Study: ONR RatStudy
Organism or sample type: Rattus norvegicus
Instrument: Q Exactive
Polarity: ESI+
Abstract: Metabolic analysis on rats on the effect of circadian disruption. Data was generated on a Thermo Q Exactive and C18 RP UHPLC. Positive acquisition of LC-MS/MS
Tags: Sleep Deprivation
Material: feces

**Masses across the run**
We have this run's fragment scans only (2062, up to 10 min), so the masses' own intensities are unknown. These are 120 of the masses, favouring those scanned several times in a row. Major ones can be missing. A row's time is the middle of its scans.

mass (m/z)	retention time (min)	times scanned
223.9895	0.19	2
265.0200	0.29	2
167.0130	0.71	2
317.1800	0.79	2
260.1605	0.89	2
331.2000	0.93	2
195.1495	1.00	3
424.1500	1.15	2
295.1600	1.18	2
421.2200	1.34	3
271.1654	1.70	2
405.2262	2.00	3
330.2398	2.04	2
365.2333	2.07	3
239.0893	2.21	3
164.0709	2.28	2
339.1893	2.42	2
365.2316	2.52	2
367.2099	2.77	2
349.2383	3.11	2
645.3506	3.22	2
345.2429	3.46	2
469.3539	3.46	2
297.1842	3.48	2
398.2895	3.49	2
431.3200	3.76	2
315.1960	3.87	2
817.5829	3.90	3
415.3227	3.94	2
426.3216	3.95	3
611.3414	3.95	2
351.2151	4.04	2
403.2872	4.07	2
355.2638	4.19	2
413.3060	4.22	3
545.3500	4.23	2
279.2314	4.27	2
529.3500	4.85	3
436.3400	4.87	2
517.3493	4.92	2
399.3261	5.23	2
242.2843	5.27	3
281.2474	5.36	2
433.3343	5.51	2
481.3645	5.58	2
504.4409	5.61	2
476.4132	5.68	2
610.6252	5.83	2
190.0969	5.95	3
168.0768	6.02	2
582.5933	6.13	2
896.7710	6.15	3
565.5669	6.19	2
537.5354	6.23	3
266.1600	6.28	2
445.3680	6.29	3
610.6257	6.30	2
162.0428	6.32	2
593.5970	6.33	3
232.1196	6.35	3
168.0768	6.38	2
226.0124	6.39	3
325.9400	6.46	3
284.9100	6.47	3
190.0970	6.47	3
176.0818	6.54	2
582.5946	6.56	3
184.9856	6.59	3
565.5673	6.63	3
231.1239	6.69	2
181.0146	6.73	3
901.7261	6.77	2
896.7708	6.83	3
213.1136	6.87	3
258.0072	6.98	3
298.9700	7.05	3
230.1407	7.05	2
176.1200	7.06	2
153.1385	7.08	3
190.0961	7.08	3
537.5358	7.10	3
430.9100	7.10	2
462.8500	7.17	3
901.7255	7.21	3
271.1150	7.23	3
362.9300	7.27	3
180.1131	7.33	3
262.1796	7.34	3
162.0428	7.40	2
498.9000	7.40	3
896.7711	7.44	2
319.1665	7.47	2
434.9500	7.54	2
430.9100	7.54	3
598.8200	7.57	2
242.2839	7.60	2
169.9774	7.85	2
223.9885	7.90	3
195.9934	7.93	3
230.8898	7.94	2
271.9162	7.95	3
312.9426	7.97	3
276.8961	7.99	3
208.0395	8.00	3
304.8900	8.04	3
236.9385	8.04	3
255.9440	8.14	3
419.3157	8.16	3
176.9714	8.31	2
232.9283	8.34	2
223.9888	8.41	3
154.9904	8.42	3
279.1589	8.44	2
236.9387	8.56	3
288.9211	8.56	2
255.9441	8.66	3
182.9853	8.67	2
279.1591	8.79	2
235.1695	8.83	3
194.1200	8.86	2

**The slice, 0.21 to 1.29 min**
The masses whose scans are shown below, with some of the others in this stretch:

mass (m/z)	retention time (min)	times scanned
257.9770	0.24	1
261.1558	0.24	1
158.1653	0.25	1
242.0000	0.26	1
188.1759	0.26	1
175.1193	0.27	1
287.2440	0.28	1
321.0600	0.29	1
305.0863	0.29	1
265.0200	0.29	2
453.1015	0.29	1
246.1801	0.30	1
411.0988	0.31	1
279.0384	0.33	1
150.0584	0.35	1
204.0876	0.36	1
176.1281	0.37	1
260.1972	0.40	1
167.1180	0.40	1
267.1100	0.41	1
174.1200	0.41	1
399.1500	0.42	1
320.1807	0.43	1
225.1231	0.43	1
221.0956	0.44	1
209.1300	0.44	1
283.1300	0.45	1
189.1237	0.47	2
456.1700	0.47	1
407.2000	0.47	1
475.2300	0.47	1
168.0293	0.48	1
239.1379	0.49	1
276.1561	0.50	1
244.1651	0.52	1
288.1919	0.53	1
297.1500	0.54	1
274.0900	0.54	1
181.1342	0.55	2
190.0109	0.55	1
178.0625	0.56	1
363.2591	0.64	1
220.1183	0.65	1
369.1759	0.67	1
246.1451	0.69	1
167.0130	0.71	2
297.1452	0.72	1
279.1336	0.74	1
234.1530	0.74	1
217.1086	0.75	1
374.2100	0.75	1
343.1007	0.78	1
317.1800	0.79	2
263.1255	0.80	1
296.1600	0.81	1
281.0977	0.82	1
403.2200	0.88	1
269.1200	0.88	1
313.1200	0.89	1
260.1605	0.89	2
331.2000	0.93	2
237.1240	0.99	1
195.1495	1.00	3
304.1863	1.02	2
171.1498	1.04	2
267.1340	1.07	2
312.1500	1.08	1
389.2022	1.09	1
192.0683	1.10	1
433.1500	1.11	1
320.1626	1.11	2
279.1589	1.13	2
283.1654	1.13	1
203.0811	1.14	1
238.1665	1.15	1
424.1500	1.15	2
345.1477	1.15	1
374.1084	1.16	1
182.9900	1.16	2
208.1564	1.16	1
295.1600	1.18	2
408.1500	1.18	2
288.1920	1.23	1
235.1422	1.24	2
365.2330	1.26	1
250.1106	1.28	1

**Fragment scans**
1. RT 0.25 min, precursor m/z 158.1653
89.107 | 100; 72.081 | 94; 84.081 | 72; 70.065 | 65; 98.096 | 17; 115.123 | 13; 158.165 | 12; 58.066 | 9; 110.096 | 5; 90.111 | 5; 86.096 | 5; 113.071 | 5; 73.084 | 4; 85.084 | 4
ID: Ion C8H20N3+, likely [M+H]+ of C8H19N3; structure open.
Peak formulas, by exact mass: m/z 58.066 C3H8N+; m/z 70.065 C4H8N+ (loss of C4H12N2); m/z 72.081 C4H10N+ (loss of C4H10N2); m/z 84.081 C5H10N+ (loss of C3H10N2); m/z 86.096 C5H12N+ (loss of C3H8N2); m/z 89.107 C4H13N2+ (loss of C4H7N); m/z 98.096 C6H12N+ (loss of C2H8N2); m/z 115.123 C6H15N2+ (loss of C2H5N); m/z 158.165 C8H20N3+ precursor
Ranked candidates for C8H19N3 [M+H]+: NCC=CCNCCCCN (in silico): 15%; CNCCCNCC=CCN (in silico): 3%; other: 82%

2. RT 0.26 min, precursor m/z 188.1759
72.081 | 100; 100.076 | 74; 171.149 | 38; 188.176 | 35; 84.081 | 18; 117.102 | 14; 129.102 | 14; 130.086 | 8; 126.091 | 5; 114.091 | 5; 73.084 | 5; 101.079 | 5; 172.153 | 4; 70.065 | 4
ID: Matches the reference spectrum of N1-Acetylspermidine. Formula C9H21N3O, ion [M+H]+, structure C(CN)CCNCCCNC(C)=O.
Peak formulas, by exact mass: m/z 70.065 C4H8N+; m/z 72.081 C4H10N+ (*CCCCN); m/z 84.081 C5H10N+; m/z 100.076 C5H10NO+ (*CCCNC(C)=O); m/z 114.091 C6H12NO+ (loss of C3H10N2); m/z 117.102 C5H13N2O+ (*NCCCNC(C)=O); m/z 129.102 C6H13N2O+ (*CNCCCNC(C)=O); m/z 171.149 C9H19N2O+ (loss of NH3); m/z 188.176 C9H22N3O+ precursor

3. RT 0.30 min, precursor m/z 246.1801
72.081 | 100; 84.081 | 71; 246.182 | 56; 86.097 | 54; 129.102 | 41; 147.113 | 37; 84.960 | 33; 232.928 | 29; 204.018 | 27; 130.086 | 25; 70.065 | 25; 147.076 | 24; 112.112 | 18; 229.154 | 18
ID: Ion C11H24N3O3+, likely [M+H]+ of C11H23N3O3; structure open.
Peak formulas, by exact mass: m/z 70.065 C4H8N+; m/z 72.081 C4H10N+; m/z 84.081 C5H10N+; m/z 86.097 C5H12N+; m/z 112.112 C7H14N+; m/z 129.102 C6H13N2O+; m/z 130.086 C6H12NO2+; m/z 147.076 C5H11N2O3+ (loss of C6H13N); m/z 147.113 C6H15N2O2+ (loss of C5H9NO); m/z 229.154 C11H21N2O3+ (loss of NH3); m/z 246.182 C11H24N3O3+ precursor

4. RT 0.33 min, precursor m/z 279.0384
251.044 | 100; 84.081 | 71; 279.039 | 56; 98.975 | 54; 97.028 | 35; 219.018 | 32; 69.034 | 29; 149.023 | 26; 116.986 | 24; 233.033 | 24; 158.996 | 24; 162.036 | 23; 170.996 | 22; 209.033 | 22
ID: Reads as metal adduct ion.

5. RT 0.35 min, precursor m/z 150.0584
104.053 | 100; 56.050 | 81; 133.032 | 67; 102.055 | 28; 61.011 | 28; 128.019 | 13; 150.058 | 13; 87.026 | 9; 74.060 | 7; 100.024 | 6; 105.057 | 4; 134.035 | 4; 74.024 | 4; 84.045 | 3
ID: Methionine, C5H11NO2S, [M+H]+, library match (level 2). SMILES CSCCC(N)C(=O)O.
Peak formulas, by exact mass: m/z 56.050 C3H6N+ (loss of C2H6O2S); m/z 61.011 C2H5S+ (loss of C3H7NO2); m/z 74.024 C2H4NO2+ (loss of C3H8S); m/z 74.060 C3H8NO+ (loss of C2H4OS); m/z 84.045 C4H6NO+; m/z 87.026 C4H7S+ (loss of CH5NO2); m/z 102.055 C4H8NO2+ (loss of CH4S); m/z 104.053 C4H10NS+ (loss of CH2O2); m/z 133.032 C5H9O2S+ (loss of NH3); m/z 150.058 C5H12NO2S+ precursor

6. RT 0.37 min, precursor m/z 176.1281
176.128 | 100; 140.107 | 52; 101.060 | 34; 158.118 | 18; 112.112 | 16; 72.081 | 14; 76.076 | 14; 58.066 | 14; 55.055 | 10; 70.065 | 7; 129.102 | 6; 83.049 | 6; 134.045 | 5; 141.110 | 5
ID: Ion C8H18NO3+, likely [M+H]+ of C8H17NO3; structure open.
Peak formulas, by exact mass: m/z 55.055 C4H7+; m/z 58.066 C3H8N+; m/z 70.065 C4H8N+; m/z 72.081 C4H10N+; m/z 76.076 C3H10NO+; m/z 83.049 C5H7O+; m/z 101.060 C5H9O2+ (loss of C3H9NO); m/z 112.112 C7H14N+ (loss of CH2O2 + H2O); m/z 140.107 C8H14NO+ (loss of 2 H2O); m/z 158.118 C8H16NO2+ (loss of H2O); m/z 176.128 C8H18NO3+ precursor
Ranked candidates for C8H17NO3 [M+H]+: 5-(2-hydroxypropylamino)pentanoic acid, CC(O)CNCCCCC(=O)O: 33%; 5-(1-hydroxypropan-2-ylamino)pentanoic acid, CC(CO)NCCCCC(=O)O: 6%; other: 61%

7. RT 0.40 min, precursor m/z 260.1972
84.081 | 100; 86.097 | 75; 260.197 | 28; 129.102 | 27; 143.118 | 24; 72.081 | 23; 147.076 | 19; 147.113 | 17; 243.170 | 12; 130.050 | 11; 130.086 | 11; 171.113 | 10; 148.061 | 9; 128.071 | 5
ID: Ion C12H26N3O3+, likely [M+H]+ of C12H25N3O3; structure open. Class: Carboxylic acids and derivatives.
Peak formulas, by exact mass: m/z 72.081 C4H10N+; m/z 84.081 C5H10N+; m/z 86.097 C5H12N+; m/z 128.071 C6H10NO2+; m/z 129.102 C6H13N2O+; m/z 130.050 C5H8NO3+; m/z 130.086 C6H12NO2+; m/z 143.118 C7H15N2O+; m/z 147.076 C5H11N2O3+; m/z 147.113 C6H15N2O2+; m/z 171.113 C8H15N2O2+ (loss of C4H11NO); m/z 243.170 C12H23N2O3+ (loss of NH3); m/z 260.197 C12H26N3O3+ precursor
Ranked candidates for C12H25N3O3 [M+H]+: isoleucyl-lysine, CCC(C)C(N)C(=O)NC(CCCCN)C(=O)O: 17%; leucyllysine, CC(C)CC(N)C(=O)NC(CCCCN)C(=O)O: 10%; H-Lys-Leu-OH, CC(C)CC(NC(=O)C(N)CCCCN)C(=O)O: 4%; Lysyl-Isoleucine, CCC(C)C(NC(=O)C(N)CCCCN)C(=O)O: 4%; other: 65%

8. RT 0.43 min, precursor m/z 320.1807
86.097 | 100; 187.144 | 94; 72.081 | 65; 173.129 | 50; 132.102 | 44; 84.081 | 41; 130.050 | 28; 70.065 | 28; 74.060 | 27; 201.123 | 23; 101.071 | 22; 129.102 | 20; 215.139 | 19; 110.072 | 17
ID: Ion C13H26N3O6+, likely [M+H]+ of C13H25N3O6; structure open.
Peak formulas, by exact mass: m/z 70.065 C4H8N+; m/z 72.081 C4H10N+; m/z 74.060 C3H8NO+; m/z 84.081 C5H10N+; m/z 86.097 C5H12N+; m/z 101.071 C4H9N2O+; m/z 110.072 C5H8N3+; m/z 129.102 C6H13N2O+; m/z 130.050 C5H8NO3+; m/z 132.102 C6H14NO2+; m/z 173.129 C8H17N2O2+; m/z 187.144 C9H19N2O2+; m/z 201.123 C9H17N2O3+; m/z 215.139 C10H19N2O3+

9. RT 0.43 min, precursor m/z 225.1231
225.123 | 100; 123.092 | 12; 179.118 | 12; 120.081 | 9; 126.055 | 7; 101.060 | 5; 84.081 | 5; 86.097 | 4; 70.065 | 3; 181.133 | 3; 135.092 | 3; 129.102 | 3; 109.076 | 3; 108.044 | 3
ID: Composition C11H17N2O3+; not identified further.
Peak formulas, by exact mass: m/z 70.065 C4H8N+; m/z 84.081 C5H10N+; m/z 86.097 C5H12N+; m/z 101.060 C5H9O2+; m/z 108.044 C6H6NO+; m/z 109.076 C6H9N2+; m/z 120.081 C8H10N+; m/z 123.092 C7H11N2+; m/z 126.055 C6H8NO2+ (loss of C5H9NO); m/z 129.102 C6H13N2O+ (loss of C5H4O2); m/z 135.092 C8H11N2+ (loss of C3H6O3); m/z 179.118 C10H15N2O+ (loss of CH2O2); m/z 181.133 C10H17N2O+ (loss of CO2); m/z 225.123 C11H17N2O3+ precursor

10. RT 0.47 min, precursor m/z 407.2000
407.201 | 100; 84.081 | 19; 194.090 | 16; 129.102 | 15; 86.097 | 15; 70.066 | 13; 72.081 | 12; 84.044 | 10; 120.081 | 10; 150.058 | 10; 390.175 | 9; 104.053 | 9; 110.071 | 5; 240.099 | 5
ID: Mass differences fit NH3 to 390.175. By mass alone: 120.081 C8H10N+, 110.071 C5H8N3+, 86.097 C5H12N+, 84.081 C5H10N+, 84.044 C4H6NO+, 72.081 C4H10N+, 70.066 C4H8N+. Possible markers: 120.081 (phenylalanine immonium), 110.071 (histidine immonium), 86.097 (leucine or isoleucine immonium).

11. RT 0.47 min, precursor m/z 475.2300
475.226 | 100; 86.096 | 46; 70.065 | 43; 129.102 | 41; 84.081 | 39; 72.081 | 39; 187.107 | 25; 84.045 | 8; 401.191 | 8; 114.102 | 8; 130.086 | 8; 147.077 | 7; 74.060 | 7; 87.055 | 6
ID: By mass alone: 114.102 C5H12N3+, 87.055 C3H7N2O+, 86.096 C5H12N+, 84.081 C5H10N+, 84.045 C4H6NO+, 74.060 C3H8NO+, 72.081 C4H10N+, 70.065 C4H8N+. Possible markers: 86.096 (leucine or isoleucine immonium), 84.081 (lysine or pipecolate immonium), 84.045 (glutamate or glutamine fragment). Ranked ion formulas (unconfirmed): C21H35N2O10+ 0.10.

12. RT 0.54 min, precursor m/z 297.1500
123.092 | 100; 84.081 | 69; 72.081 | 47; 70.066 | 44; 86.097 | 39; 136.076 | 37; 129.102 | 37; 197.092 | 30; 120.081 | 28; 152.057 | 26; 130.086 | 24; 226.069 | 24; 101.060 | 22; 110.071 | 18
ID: By mass alone: 120.081 C8H10N+, 110.071 C5H8N3+, 86.097 C5H12N+, 84.081 C5H10N+, 72.081 C4H10N+, 70.066 C4H8N+. Possible markers: 120.081 (phenylalanine immonium), 110.071 (histidine immonium), 86.097 (leucine or isoleucine immonium).

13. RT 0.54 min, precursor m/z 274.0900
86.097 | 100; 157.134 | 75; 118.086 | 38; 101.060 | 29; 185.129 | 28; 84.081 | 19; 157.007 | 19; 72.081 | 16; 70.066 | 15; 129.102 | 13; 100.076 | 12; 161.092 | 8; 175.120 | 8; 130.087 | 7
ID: By mass alone: 130.087 C6H12NO2+, 118.086 C5H12NO2+, 86.097 C5H12N+, 84.081 C5H10N+, 72.081 C4H10N+, 70.066 C4H8N+. Possible markers: 86.097 (leucine or isoleucine immonium), 84.081 (lysine or pipecolate immonium).

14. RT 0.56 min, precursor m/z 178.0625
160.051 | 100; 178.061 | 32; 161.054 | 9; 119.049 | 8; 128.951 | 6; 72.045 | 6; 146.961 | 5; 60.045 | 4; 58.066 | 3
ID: Ion C8H8N3O2+, likely [M+H]+ of C8H7N3O2; structure open.
Peak formulas, by exact mass: m/z 160.051 C8H6N3O+ (loss of H2O); m/z 178.061 C8H8N3O2+ precursor

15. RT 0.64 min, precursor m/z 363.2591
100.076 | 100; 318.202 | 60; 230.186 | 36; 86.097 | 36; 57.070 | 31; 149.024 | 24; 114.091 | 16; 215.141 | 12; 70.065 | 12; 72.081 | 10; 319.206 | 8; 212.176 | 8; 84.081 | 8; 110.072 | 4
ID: Mass differences fit C2H7N to 318.202. By mass alone: 86.097 C5H12N+, 84.081 C5H10N+, 72.081 C4H10N+, 70.065 C4H8N+, 57.070 C4H9+. Possible markers: 86.097 (leucine or isoleucine immonium).

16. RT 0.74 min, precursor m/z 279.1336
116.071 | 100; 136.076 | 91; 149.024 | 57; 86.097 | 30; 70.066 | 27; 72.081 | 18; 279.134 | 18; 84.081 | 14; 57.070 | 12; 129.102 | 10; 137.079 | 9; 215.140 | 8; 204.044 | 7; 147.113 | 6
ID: [M+H]+ of C14H18N2O4. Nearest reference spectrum tyrosyl-proline, NC(Cc1ccc(O)cc1)C(=O)N1CCCC1C(=O)O; the fit is partial, so an isomer is as likely.
Peak formulas, by exact mass: m/z 70.066 C4H8N+; m/z 72.081 C4H10N+; m/z 84.081 C5H10N+; m/z 86.097 C5H12N+; m/z 116.071 C5H10NO2+; m/z 136.076 C8H10NO+; m/z 149.024 C8H5O3+; m/z 279.134 C14H19N2O4+ precursor

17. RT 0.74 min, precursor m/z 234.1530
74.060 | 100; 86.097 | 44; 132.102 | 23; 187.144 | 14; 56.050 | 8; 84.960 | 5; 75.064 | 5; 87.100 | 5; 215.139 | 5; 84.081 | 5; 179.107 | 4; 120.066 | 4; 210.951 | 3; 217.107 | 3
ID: [M+H]+ of C10H20N2O4; a weak lead is Ile-Thr, CCC(C)C(N)C(=O)NC(C(=O)O)C(C)O or something close to it. What was isolated is the M+1 isotope of that ion.

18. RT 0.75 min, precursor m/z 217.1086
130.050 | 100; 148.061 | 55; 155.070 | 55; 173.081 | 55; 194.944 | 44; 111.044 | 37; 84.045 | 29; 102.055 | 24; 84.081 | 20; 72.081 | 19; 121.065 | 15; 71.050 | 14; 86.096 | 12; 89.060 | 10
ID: Mass differences fit C6H10O4 to 71.050. By mass alone: 89.060 C4H9O2+, 86.096 C5H12N+, 84.081 C5H10N+, 84.045 C4H6NO+, 72.081 C4H10N+, 71.050 C4H7O+. Possible markers: 84.081 (lysine or pipecolate immonium), 84.045 (glutamate or glutamine fragment).

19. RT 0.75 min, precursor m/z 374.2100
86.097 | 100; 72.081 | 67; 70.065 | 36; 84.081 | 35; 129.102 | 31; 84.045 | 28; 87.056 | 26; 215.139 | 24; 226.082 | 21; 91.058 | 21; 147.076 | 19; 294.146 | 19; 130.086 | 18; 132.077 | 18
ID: By mass alone: 147.076 C5H11N2O3+, 129.102 C6H13N2O+, 87.056 C3H7N2O+, 86.097 C5H12N+, 84.081 C5H10N+, 84.045 C4H6NO+, 72.081 C4H10N+, 70.065 C4H8N+. Possible markers: 86.097 (leucine or isoleucine immonium), 84.081 (lysine or pipecolate immonium), 84.045 (glutamate or glutamine fragment). Ranked ion formulas (unconfirmed): C17H32N3O4S+ 0.16.

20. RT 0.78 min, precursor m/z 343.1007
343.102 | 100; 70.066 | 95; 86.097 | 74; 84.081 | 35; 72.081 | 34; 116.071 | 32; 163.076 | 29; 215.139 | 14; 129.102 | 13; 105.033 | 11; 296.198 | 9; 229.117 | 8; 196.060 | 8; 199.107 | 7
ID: By mass alone: 116.071 C5H10NO2+, 86.097 C5H12N+, 84.081 C5H10N+, 72.081 C4H10N+, 70.066 C4H8N+. Possible markers: 86.097 (leucine or isoleucine immonium), 84.081 (lysine or pipecolate immonium), 70.066 (proline immonium).

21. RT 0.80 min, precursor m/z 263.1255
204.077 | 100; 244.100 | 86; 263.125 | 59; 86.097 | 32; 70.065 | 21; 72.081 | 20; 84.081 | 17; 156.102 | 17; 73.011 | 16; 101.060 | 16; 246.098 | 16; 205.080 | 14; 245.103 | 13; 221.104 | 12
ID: By mass alone: 86.097 C5H12N+, 84.081 C5H10N+, 72.081 C4H10N+, 70.065 C4H8N+. Possible markers: 86.097 (leucine or isoleucine immonium), 84.081 (lysine or pipecolate immonium), 70.065 (proline immonium).

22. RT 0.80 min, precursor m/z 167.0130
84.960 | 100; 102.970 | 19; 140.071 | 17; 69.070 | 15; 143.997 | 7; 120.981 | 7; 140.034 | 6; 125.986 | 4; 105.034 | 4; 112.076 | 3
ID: Reads as calcium adduct ion (CaC5H7N2O2+).

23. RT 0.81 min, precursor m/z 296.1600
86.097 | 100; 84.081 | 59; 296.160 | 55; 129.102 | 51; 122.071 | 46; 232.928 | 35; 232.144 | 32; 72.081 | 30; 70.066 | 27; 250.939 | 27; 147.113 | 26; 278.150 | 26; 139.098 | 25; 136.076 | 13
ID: Comes out with scan 16, and together they fit one molecule, C14H18N2O4, as [M+H]+ there and [M+NH4]+ here. That would make the ion C14H22N3O4+.
Peak formulas, by exact mass: m/z 70.066 C4H8N+; m/z 72.081 C4H10N+; m/z 84.081 C5H10N+; m/z 86.097 C5H12N+; m/z 122.071 C6H8N3+; m/z 129.102 C6H13N2O+; m/z 136.076 C8H10NO+; m/z 147.113 C6H15N2O2+; m/z 232.144 C13H18N3O+ (loss of CH2O2 + H2O); m/z 278.150 C14H20N3O3+ (loss of H2O); m/z 296.160 C14H22N3O4+ precursor

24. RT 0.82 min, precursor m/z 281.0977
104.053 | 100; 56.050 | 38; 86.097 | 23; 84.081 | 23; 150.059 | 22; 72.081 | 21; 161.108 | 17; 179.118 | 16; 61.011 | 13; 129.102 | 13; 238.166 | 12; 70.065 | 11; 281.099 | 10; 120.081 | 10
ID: [M+H]+ of C10H20N2O3S2; probably H-met-met-oh, CSCCC(N)C(=O)NC(CCSC)C(=O)O or a near isomer.
Peak formulas, by exact mass: m/z 56.050 C3H6N+; m/z 61.011 C2H5S+; m/z 70.065 C4H8N+; m/z 72.081 C4H10N+; m/z 84.081 C5H10N+; m/z 86.097 C5H12N+; m/z 104.053 C4H10NS+; m/z 120.081 C8H10N+; m/z 129.102 C6H13N2O+; m/z 150.059 C5H12NO2S+; m/z 161.108 C10H13N2+; m/z 179.118 C10H15N2O+; m/z 281.099 C10H21N2O3S2+ precursor

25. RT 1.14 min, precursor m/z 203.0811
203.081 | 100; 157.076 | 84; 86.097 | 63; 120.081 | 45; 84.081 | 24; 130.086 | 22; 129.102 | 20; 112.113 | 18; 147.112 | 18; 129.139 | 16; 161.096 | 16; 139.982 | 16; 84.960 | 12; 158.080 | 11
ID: Ion C11H11N2O2+, likely [M+H]+ of C11H10N2O2; structure open.

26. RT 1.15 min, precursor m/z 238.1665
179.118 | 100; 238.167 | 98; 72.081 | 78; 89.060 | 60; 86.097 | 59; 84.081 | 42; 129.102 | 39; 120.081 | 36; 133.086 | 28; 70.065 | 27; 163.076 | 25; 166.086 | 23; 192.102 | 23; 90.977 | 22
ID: By mass alone: 89.060 C4H9O2+, 86.097 C5H12N+, 72.081 C4H10N+. Possible markers: 89.060 (polyethylene glycol unit), 86.097 (leucine or isoleucine immonium).

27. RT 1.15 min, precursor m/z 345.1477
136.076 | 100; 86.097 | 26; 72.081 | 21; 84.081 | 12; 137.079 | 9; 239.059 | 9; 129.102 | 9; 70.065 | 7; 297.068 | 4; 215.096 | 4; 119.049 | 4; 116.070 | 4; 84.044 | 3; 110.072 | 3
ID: By mass alone: 86.097 C5H12N+, 84.081 C5H10N+, 72.081 C4H10N+, 70.065 C4H8N+. Possible markers: 86.097 (leucine or isoleucine immonium).

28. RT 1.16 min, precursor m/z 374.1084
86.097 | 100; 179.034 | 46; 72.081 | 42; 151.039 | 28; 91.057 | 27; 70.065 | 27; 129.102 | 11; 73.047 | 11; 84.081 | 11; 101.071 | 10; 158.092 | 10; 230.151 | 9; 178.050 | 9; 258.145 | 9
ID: By mass alone: 158.092 C6H12N3O2+, 101.071 C4H9N2O+, 86.097 C5H12N+, 84.081 C5H10N+, 72.081 C4H10N+, 70.065 C4H8N+. Possible markers: 86.097 (leucine or isoleucine immonium), 70.065 (proline immonium). Ranked ion formulas (unconfirmed): C12H22N3NaO7P+ 0.11.

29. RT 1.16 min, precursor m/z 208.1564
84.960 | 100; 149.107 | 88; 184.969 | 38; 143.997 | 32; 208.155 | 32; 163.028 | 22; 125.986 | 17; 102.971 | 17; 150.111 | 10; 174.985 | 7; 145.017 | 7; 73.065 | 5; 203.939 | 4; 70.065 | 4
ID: Best ion formula, uncertain: C10H18N5+. This spectrum alone may not be enough to confirm it. Much of the strong signal is not assigned to this ion.

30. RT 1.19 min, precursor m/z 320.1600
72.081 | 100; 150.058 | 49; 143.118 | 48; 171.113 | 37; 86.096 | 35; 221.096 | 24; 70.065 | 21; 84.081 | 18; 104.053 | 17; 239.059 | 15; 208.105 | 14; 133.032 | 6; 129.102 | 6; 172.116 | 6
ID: Best ion formula, uncertain: C16H22N3O4+. Another ion of the same compound would help confirm this.
Peak formulas, by exact mass: m/z 70.065 C4H8N+; m/z 72.081 C4H10N+; m/z 84.081 C5H10N+; m/z 86.096 C5H12N+; m/z 129.102 C6H13N2O+; m/z 143.118 C7H15N2O+; m/z 171.113 C8H15N2O2+; m/z 221.096 C14H11N3+•

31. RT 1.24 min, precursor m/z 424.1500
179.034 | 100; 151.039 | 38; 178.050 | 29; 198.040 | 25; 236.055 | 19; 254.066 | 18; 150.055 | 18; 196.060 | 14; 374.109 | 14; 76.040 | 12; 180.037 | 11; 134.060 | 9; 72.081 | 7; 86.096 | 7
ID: Ranked ion formulas (unconfirmed): C22H22N3O6+ 0.56. If right, neutral C22H21N3O6, [M+H]+. If C22H22N3O6+: assigned product ions: 254.066 C11H12NO6+, 236.055 C11H10NO5+, 198.040 C8H8NO5+, 196.060 C9H10NO4+, 179.034 C9H7O4+, 178.050 C9H8NO3+, 151.039 C8H7O3+, 150.055 C8H8NO2+, 134.060 C8H8NO+, 86.096 C5H12N+, 76.040 C2H6NO2+, 72.081 C4H10N+.

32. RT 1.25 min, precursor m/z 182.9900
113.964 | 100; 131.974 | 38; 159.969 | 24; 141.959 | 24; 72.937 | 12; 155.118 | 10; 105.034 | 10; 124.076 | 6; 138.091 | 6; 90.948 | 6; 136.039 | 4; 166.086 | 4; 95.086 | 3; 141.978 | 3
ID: Reads as inorganic or metal-containing ion.

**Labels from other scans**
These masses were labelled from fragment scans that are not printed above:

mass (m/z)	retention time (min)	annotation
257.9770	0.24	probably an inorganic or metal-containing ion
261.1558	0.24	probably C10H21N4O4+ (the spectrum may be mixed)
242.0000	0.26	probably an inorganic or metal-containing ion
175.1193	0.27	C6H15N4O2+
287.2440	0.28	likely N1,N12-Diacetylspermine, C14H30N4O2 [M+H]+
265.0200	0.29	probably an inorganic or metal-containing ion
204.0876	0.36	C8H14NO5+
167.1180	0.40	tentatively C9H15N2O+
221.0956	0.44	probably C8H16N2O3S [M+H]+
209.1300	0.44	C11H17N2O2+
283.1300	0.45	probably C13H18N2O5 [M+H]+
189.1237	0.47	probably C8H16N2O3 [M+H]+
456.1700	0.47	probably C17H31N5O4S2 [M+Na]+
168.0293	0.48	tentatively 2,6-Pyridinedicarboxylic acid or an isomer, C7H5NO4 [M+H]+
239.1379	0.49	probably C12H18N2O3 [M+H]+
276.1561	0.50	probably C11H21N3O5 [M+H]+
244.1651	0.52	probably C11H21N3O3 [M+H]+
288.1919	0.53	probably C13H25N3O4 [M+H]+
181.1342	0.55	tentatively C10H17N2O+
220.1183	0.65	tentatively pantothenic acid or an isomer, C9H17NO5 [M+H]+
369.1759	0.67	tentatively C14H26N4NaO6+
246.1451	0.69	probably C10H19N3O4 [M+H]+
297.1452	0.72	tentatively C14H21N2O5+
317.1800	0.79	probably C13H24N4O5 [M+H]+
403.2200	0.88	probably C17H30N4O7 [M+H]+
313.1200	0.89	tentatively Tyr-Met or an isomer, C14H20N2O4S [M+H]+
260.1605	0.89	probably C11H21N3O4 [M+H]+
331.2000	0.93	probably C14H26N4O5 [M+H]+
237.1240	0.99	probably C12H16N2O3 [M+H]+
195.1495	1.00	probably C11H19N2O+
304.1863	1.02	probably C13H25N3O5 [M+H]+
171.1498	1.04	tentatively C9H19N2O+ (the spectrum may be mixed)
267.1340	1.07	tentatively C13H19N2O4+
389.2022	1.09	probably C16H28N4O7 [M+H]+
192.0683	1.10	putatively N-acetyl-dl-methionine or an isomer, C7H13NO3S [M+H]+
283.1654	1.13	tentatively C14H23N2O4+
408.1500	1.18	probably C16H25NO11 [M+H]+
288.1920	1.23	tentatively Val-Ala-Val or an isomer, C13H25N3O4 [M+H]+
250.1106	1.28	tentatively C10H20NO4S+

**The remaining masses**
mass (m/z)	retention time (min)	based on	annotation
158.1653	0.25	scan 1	probably C8H19N3 [M+H]+
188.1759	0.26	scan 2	putatively N1-Acetylspermidine, C9H21N3O [M+H]+
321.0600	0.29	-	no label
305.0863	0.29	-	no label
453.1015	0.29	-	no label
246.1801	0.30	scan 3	probably C11H23N3O3 [M+H]+
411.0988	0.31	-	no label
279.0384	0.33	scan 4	probably a metal adduct ion
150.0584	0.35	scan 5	putatively Methionine, C5H11NO2S [M+H]+
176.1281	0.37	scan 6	probably C8H17NO3 [M+H]+
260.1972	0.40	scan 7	probably C12H25N3O3 [M+H]+
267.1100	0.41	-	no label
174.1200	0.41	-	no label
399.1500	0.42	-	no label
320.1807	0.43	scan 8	probably C13H25N3O6 [M+H]+
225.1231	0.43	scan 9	C11H17N2O3+
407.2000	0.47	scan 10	no label
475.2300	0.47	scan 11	no label
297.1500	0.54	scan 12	no label
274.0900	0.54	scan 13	no label
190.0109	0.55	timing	probably [M+Na]+ of the molecule that gives 168.0293 (tentatively 2,6-Pyridinedicarboxylic acid or an isomer)
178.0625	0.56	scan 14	probably C8H7N3O2 [M+H]+
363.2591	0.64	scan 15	no label
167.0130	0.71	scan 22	probably a calcium adduct ion
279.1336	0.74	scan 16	tentatively tyrosyl-proline or an isomer, C14H18N2O4 [M+H]+
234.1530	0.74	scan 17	perhaps an isotope peak of C10H21N2O4+
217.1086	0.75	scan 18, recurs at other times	no label (perhaps background, or a peak's tail)
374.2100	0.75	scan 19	no label
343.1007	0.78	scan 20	no label
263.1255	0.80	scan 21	no label
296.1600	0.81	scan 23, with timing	probably [M+NH4]+ of the molecule that gives 279.1336 (tentatively tyrosyl-proline or an isomer)
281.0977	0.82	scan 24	likely H-met-met-oh or an isomer, C10H20N2O3S2 [M+H]+
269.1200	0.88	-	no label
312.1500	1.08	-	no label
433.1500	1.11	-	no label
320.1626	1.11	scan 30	tentatively C16H22N3O4+
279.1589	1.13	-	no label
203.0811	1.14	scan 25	probably C11H10N2O2 [M+H]+
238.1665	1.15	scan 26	no label
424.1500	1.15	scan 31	no label
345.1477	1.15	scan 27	no label
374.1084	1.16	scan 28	no label
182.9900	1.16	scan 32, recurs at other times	probably an inorganic or metal-containing ion (perhaps background, or a peak's tail)
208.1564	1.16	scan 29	tentatively C10H18N5+ (the spectrum may be mixed)
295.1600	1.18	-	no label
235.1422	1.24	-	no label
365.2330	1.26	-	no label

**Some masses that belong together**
- At 0.48 min, 2 masses probably come from one molecule, tentatively 2,6-Pyridinedicarboxylic acid or an isomer (C7H5NO4): 168.0293 [M+H]+ and 190.0109 [M+Na]+.
- At 0.74 min, 2 masses probably come from one molecule, tentatively tyrosyl-proline or an isomer (C14H18N2O4): 279.1336 [M+H]+ and 296.1600 [M+NH4]+.